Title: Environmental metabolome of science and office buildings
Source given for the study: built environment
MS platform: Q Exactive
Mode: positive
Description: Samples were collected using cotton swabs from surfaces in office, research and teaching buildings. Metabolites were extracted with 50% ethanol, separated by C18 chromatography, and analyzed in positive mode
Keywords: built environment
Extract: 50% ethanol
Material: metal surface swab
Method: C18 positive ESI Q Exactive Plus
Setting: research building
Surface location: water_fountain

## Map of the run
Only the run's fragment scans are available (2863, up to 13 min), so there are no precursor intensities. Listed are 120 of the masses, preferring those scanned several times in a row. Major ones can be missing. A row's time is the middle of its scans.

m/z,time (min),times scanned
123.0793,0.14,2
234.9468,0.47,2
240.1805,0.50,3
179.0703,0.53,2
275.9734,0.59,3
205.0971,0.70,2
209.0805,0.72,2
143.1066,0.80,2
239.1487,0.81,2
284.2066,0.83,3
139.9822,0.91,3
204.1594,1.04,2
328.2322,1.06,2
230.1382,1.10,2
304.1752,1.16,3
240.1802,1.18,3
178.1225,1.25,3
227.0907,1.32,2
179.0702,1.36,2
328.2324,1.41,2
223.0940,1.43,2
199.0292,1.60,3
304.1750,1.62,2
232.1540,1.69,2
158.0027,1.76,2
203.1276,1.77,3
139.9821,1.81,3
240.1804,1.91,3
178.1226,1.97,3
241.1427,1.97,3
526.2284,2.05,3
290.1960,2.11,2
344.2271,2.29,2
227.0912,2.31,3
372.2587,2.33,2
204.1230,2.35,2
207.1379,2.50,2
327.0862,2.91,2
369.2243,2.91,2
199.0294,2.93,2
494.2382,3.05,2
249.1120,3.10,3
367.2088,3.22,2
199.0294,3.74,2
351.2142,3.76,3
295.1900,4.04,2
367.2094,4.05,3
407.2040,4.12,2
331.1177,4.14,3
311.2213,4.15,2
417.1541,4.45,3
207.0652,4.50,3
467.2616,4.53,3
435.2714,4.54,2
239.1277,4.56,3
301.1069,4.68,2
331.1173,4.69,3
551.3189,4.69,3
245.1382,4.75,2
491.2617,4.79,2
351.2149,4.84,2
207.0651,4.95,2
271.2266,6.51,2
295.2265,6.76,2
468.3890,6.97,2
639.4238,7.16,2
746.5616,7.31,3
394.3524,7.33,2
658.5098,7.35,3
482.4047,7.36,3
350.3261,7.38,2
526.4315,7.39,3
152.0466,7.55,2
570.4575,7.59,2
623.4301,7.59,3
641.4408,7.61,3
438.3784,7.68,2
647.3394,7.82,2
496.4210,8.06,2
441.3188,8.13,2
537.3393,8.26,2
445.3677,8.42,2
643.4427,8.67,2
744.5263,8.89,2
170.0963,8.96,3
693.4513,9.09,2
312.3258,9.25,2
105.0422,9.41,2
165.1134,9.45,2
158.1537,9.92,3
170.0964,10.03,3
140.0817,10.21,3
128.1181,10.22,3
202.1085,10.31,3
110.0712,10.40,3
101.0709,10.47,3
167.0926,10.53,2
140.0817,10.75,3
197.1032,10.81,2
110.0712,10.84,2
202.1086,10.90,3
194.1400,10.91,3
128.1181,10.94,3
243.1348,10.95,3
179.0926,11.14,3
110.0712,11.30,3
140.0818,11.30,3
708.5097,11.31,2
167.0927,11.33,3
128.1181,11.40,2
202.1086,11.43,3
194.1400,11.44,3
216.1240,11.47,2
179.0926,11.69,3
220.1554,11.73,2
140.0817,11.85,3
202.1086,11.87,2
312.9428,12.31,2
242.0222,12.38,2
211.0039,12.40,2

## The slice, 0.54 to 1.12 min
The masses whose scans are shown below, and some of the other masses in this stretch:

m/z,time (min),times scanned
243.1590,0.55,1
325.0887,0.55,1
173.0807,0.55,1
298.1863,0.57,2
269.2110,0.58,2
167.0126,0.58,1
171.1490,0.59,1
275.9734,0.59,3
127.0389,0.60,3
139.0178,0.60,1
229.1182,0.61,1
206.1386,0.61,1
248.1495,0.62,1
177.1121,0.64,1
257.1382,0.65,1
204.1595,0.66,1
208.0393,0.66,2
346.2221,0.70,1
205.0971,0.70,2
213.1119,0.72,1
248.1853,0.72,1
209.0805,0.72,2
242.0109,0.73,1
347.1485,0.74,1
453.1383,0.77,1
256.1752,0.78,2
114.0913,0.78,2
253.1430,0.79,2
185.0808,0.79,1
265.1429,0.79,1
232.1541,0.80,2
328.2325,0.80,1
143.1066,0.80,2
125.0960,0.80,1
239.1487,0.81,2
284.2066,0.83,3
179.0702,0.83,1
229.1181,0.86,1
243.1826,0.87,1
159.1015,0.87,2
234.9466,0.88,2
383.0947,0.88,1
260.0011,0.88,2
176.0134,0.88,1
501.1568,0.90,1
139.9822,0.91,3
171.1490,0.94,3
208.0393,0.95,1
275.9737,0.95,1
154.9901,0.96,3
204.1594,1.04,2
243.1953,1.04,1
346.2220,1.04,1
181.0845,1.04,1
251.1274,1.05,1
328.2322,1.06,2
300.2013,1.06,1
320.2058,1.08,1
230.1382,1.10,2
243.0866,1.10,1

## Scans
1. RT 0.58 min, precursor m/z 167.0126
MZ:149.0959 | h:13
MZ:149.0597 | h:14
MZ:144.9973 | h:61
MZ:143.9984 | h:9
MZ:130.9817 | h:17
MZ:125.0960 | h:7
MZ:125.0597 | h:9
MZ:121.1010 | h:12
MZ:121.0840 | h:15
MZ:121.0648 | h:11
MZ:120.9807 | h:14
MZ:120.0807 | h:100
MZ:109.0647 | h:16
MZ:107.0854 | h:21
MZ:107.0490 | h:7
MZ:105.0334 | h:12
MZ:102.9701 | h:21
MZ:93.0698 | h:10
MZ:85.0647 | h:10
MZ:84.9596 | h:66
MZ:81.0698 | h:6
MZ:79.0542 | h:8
Likely inorganic or metal-containing ion. A better scan would help confirm this.

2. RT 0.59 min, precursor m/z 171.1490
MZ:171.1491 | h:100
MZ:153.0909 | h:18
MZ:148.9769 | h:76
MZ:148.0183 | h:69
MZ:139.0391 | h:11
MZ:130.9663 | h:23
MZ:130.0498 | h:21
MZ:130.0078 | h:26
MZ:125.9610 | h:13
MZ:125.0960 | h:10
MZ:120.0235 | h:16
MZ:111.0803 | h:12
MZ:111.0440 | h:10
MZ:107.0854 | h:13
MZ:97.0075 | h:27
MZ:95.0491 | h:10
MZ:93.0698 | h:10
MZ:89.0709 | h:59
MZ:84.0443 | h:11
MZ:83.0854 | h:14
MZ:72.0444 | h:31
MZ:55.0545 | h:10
Composition C9H19N2O+; not identified further. A better scan would help confirm this. Some main peaks are unassigned, so the spectrum may be mixed.

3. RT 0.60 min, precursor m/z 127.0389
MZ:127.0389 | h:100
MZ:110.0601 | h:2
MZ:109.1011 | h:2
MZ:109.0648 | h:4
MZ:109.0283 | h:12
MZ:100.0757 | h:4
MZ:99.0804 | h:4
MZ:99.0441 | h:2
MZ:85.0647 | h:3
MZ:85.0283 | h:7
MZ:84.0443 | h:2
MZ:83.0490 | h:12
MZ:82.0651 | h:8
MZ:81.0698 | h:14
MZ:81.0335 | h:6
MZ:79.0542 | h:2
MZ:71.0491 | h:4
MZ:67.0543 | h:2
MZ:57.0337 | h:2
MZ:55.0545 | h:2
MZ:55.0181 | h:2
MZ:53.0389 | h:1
Mass differences fit H2O to 109.0283, C2H2O to 85.0283, CO2 to 83.0490, CH2O2 to 81.0335. Composition C6H7O3+; not identified further.

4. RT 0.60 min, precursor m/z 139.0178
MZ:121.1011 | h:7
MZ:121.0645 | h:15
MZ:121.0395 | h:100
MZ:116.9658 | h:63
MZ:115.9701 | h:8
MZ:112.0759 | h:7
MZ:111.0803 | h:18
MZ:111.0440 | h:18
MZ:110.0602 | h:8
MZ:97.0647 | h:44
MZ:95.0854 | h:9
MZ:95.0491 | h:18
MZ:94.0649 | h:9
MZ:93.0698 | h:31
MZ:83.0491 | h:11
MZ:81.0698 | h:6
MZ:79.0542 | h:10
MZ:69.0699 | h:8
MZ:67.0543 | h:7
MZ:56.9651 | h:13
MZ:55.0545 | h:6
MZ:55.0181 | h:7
By mass alone: 55.0545 C4H7+. No confident formula. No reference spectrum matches.

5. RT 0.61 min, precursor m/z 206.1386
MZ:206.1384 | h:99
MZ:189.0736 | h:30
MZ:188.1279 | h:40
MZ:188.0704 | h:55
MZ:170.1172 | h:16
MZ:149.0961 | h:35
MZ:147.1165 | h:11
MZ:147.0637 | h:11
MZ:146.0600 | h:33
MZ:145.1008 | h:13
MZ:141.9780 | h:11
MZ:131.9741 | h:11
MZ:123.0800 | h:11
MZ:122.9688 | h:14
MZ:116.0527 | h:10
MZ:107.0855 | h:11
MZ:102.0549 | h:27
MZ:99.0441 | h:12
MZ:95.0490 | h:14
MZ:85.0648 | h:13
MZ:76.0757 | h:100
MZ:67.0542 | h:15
Mass differences fit H2O to 188.1279, 2 H2O to 170.1172. Likely Dexpanthenol, CC(C)(CO)C(O)C(=O)NCCCO or a close isomer (C9H19NO4, [M+H]+).
Possible structures for C9H19NO4 [M+H]+ (probability): Dexpanthenol, CC(C)(CO)C(O)C(=O)NCCCO, p=47% | 4,4-dihydroxy-N-(3-hydroxypropyl)-3,3-dimethylbutanamide, CC(C)(CC(=O)NCCCO)C(O)O, p=3% | not listed, p=50%

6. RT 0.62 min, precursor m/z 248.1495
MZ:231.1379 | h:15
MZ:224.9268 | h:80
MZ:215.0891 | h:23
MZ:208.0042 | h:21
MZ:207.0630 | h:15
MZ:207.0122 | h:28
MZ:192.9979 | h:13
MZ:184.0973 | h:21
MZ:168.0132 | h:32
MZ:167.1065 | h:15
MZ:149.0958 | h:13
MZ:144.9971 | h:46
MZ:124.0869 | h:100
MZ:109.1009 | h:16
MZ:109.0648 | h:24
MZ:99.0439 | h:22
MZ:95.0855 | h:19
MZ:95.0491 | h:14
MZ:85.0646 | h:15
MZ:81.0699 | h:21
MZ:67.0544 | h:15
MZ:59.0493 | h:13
Ion formula probably C11H22NO5+. A better scan would help confirm this.

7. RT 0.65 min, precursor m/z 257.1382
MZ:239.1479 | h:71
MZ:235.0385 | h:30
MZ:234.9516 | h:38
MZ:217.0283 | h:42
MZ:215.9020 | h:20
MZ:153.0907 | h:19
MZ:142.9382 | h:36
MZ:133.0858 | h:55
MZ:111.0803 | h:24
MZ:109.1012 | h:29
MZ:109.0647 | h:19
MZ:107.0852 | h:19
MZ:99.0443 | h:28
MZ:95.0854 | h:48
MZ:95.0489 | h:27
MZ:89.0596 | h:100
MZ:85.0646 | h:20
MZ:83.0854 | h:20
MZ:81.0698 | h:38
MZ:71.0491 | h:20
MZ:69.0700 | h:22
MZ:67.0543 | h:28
Mass differences fit C6H10O4 to 111.0803, C6H10O5 to 95.0854. Ion formula probably C13H21O5+.

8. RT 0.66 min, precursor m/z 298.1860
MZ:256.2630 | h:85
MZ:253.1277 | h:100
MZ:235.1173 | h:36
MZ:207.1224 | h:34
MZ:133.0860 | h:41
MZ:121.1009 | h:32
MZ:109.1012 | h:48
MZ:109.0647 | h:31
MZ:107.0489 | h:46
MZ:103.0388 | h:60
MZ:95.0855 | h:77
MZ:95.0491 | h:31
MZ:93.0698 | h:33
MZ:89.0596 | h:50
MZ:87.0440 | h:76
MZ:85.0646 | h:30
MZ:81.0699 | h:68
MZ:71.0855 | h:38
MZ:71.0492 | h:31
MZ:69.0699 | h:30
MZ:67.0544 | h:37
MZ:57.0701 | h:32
Mass differences fit C2H7N to 253.1277, C3H9NO2 to 207.1224. Likely formula C12H24O7 ([M+NH4]+, ion C12H28NO7+). A better scan would help confirm this.

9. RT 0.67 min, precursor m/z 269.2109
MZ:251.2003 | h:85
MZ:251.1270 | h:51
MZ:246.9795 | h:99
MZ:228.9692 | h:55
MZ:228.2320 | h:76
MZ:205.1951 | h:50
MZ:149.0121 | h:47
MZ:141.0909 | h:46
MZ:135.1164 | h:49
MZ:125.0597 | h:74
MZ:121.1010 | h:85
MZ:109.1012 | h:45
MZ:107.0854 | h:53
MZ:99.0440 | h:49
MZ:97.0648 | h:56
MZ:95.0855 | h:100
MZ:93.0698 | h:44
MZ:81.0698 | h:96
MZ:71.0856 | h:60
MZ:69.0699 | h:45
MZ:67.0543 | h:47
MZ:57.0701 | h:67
Composition C16H29O3+; not identified further.

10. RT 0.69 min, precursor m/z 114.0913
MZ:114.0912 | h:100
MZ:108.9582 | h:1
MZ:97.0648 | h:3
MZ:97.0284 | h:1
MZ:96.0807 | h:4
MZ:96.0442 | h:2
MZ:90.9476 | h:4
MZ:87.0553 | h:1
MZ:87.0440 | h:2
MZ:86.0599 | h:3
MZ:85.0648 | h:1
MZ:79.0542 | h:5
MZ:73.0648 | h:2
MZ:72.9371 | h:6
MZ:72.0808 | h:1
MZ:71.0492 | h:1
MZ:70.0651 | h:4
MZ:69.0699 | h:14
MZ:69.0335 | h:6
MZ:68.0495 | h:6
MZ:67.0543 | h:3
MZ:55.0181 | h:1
Mass differences fit H2O + NH3 to 79.0542, CH3NO to 69.0699, C2H7N to 69.0335, C2H6O to 68.0495. Likely formula C6H11NO ([M+H]+, ion C6H12NO+).
Possible structures (probability): Caprolactam, OC1=NCCCCC1 as [M+H]+, p=44% | Aminocaproic acid, NCCCCCC(=O)O as [M+H-H2O]+, p=4% | not listed, p=52%

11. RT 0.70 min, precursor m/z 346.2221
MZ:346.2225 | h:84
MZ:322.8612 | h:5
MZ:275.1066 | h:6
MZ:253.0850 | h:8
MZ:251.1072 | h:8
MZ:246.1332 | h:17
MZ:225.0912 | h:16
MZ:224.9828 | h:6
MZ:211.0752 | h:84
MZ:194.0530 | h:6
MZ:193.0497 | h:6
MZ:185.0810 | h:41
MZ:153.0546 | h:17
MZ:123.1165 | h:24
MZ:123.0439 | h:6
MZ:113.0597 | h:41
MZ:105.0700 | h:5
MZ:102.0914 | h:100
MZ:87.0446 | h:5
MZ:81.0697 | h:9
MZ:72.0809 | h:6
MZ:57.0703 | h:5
Ion formula probably C17H32NO6+.

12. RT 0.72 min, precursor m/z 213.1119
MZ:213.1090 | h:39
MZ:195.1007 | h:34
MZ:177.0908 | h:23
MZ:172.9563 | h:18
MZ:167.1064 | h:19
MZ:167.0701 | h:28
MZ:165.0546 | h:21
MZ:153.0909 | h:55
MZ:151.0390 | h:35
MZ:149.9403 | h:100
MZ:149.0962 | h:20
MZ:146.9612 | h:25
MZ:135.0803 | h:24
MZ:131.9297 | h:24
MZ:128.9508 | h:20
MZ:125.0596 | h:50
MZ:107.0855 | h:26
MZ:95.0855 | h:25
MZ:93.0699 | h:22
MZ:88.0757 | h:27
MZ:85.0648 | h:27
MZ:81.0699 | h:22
Mass differences fit H2O to 195.1007, 2 H2O to 177.0908, C2H6O to 167.0701, C2H4O2 to 153.0909. Likely formula C11H16O4 ([M+H]+, ion C11H17O4+).

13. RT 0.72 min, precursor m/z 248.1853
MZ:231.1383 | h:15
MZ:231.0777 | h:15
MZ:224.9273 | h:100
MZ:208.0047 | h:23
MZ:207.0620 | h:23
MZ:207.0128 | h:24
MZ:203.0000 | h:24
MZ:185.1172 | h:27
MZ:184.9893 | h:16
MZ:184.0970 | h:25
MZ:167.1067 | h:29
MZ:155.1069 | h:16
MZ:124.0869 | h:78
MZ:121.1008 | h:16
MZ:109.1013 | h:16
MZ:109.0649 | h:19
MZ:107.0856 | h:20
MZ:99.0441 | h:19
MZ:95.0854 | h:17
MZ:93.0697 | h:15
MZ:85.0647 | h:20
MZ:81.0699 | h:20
Ion formula probably C12H26NO4+.

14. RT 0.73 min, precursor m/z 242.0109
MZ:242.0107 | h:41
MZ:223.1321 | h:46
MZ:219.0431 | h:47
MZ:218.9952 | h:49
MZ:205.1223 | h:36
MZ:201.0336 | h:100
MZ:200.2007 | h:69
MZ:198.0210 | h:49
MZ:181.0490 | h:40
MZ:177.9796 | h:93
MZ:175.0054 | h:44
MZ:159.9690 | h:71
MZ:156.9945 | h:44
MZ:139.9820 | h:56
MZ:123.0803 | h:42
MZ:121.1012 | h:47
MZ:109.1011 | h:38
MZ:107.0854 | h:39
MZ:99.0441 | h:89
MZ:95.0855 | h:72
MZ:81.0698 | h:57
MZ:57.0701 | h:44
Probably not a sample metabolite as such: iron adduct ion, FeC8H12NO4+. A better scan would help confirm this.

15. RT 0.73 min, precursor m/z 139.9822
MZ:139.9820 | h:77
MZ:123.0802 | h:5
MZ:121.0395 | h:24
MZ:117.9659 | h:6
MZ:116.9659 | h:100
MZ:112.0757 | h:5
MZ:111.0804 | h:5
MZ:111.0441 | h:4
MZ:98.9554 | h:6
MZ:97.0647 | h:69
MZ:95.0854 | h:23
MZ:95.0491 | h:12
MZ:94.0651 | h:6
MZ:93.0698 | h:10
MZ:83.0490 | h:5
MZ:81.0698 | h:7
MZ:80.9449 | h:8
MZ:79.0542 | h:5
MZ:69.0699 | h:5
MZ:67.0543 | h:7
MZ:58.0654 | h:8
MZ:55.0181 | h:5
No confident formula. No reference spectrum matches.

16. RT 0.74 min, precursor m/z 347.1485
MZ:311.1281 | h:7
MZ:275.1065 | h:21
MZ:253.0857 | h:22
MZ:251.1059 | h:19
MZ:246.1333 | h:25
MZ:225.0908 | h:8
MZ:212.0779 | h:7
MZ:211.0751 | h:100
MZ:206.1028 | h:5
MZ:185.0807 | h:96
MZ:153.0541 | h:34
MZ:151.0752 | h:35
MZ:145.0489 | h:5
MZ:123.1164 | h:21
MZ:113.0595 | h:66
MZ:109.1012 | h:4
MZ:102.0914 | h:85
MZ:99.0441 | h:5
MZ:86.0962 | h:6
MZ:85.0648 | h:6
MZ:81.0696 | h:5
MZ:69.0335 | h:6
Ion formula probably C19H23O6+. The call may need more than this one scan.
Possible structures for C19H22O6 [M+H]+ (probability): Oc1ccc2cc1-c1cc(ccc1O)CC(O)C(O)CC(O)C(O)C2, p=19% | Oc1ccc2cc1-c1cc(ccc1O)CC(O)C(O)C(O)CC(O)C2, p=4% | not listed, p=77%

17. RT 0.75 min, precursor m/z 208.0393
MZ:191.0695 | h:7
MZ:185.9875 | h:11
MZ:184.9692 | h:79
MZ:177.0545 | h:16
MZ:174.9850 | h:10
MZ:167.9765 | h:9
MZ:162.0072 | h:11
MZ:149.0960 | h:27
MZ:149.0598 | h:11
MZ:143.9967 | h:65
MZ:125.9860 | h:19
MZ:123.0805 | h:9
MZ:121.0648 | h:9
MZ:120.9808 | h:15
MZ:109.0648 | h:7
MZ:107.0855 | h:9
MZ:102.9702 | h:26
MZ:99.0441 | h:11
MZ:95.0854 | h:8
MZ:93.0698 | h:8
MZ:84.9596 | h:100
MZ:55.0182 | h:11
By mass alone: 55.0182 C3H3O+. No confident formula. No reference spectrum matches.

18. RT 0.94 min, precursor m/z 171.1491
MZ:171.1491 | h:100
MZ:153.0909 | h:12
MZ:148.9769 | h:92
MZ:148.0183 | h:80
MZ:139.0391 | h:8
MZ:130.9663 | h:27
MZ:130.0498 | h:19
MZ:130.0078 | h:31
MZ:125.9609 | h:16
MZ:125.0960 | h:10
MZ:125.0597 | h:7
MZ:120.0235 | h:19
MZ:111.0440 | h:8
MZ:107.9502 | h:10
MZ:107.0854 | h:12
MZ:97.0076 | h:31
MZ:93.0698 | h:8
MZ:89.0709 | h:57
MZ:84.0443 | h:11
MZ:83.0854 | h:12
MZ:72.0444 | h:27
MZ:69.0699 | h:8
Ion formula probably C9H19N2O+. A better scan would help confirm this. Some main peaks are unassigned, so the spectrum may be mixed.

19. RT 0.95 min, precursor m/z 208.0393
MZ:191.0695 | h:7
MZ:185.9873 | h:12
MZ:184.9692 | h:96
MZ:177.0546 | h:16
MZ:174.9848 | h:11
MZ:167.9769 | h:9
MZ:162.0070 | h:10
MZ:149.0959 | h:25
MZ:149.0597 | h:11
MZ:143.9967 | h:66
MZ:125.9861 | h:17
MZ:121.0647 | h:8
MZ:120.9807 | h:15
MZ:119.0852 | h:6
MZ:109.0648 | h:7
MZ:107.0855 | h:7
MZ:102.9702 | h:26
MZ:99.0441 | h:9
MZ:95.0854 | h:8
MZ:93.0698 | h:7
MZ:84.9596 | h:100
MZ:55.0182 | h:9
By mass alone: 55.0182 C3H3O+. No confident formula. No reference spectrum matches.

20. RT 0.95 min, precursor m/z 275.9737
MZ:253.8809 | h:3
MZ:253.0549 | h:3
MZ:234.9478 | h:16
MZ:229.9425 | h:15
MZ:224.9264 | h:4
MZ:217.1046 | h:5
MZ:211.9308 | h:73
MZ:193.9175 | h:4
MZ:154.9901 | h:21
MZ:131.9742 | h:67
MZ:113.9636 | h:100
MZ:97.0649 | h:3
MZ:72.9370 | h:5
Likely inorganic or metal-containing ion.

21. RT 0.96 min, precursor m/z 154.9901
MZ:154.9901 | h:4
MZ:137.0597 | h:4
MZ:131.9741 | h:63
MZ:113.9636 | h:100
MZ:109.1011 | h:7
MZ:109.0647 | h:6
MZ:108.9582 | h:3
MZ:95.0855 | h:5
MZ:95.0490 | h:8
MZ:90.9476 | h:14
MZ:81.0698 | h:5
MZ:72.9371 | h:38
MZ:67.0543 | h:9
Likely inorganic or metal-containing ion.

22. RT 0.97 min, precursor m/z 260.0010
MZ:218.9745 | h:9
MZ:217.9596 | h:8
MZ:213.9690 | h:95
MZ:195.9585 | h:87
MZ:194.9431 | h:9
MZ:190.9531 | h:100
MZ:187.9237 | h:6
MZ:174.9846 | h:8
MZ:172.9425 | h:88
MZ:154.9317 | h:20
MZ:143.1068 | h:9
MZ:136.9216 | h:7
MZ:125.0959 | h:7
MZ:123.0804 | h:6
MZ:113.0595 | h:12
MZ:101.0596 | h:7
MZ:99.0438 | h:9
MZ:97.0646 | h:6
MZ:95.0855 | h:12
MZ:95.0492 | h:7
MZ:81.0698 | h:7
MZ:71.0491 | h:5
No confident formula. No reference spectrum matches.

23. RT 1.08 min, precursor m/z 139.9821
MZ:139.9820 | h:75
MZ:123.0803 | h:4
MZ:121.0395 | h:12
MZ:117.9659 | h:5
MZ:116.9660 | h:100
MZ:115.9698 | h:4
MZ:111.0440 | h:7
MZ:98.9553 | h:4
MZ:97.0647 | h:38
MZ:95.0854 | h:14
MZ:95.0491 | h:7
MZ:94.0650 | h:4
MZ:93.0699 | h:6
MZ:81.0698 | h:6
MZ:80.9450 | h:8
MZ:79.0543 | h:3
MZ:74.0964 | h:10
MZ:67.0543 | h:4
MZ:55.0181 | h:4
No confident formula. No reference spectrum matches.

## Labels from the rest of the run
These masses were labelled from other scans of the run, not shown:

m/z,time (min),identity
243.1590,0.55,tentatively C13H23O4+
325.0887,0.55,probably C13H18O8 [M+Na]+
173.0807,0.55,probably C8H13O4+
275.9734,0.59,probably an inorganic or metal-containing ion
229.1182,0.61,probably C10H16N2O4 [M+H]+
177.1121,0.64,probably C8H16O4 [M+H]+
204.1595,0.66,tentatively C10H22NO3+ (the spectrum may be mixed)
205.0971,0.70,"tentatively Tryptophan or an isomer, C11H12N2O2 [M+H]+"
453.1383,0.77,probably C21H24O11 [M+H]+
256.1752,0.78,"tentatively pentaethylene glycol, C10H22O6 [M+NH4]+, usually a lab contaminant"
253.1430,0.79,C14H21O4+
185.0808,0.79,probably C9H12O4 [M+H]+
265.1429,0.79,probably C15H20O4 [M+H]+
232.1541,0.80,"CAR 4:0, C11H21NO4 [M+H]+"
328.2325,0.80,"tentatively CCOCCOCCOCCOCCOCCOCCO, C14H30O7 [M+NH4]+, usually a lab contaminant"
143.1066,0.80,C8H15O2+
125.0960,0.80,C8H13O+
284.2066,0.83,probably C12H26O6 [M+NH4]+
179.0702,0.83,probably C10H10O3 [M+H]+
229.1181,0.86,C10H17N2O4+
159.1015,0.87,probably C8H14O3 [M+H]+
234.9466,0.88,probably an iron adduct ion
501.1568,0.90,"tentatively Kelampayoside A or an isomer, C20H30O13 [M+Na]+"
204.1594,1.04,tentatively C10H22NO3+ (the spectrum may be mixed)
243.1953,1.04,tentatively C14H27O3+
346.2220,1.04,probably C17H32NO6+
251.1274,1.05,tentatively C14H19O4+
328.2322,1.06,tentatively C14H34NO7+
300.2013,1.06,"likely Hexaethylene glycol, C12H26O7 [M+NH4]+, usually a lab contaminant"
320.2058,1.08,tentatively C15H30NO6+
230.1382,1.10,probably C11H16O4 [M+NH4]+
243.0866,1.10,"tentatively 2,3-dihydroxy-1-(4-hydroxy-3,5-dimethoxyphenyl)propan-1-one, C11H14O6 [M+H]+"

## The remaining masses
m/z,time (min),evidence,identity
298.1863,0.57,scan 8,probably C12H24O7 [M+NH4]+
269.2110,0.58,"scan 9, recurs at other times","C16H29O3+ (perhaps background, or a peak's tail)"
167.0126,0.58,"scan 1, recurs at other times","probably an inorganic or metal-containing ion (perhaps background, or a peak's tail)"
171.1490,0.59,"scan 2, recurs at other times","probably C9H19N2O+ (the spectrum may be mixed) (perhaps background, or a peak's tail)"
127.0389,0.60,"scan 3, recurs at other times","C6H7O3+ (perhaps background, or a peak's tail)"
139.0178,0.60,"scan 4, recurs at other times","unassigned (perhaps background, or a peak's tail)"
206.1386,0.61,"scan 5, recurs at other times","likely Dexpanthenol or an isomer, C9H19NO4 [M+H]+ (perhaps background, or a peak's tail)"
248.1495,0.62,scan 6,tentatively C11H22NO5+
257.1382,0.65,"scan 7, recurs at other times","tentatively C13H21O5+ (perhaps background, or a peak's tail)"
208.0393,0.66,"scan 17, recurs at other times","unassigned (perhaps background, or a peak's tail)"
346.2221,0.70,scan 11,tentatively C17H32NO6+
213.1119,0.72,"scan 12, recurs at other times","probably C11H16O4 [M+H]+ (perhaps background, or a peak's tail)"
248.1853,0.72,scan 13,tentatively C12H26NO4+
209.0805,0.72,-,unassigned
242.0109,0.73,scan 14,probably an iron adduct ion
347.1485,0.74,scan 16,tentatively C19H23O6+
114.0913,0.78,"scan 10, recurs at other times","probably C6H11NO [M+H]+ (perhaps background, or a peak's tail)"
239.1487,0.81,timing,"probably [M+H]+ of the molecule that gives 256.1752 (tentatively pentaethylene glycol), usually a lab contaminant"
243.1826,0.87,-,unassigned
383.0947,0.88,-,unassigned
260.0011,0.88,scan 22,unassigned
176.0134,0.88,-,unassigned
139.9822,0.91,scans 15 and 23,unassigned
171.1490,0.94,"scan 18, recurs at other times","tentatively C9H19N2O+ (the spectrum may be mixed) (perhaps background, or a peak's tail)"
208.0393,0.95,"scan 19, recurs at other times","unassigned (perhaps background, or a peak's tail)"
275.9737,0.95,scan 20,probably an inorganic or metal-containing ion
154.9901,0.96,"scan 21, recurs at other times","probably an inorganic or metal-containing ion (perhaps background, or a peak's tail)"
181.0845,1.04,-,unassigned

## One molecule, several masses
- At 0.78 min, 2 masses probably come from one molecule, tentatively pentaethylene glycol (C10H22O6), usually a lab contaminant: 256.1752 [M+NH4]+ and 239.1487 [M+H]+.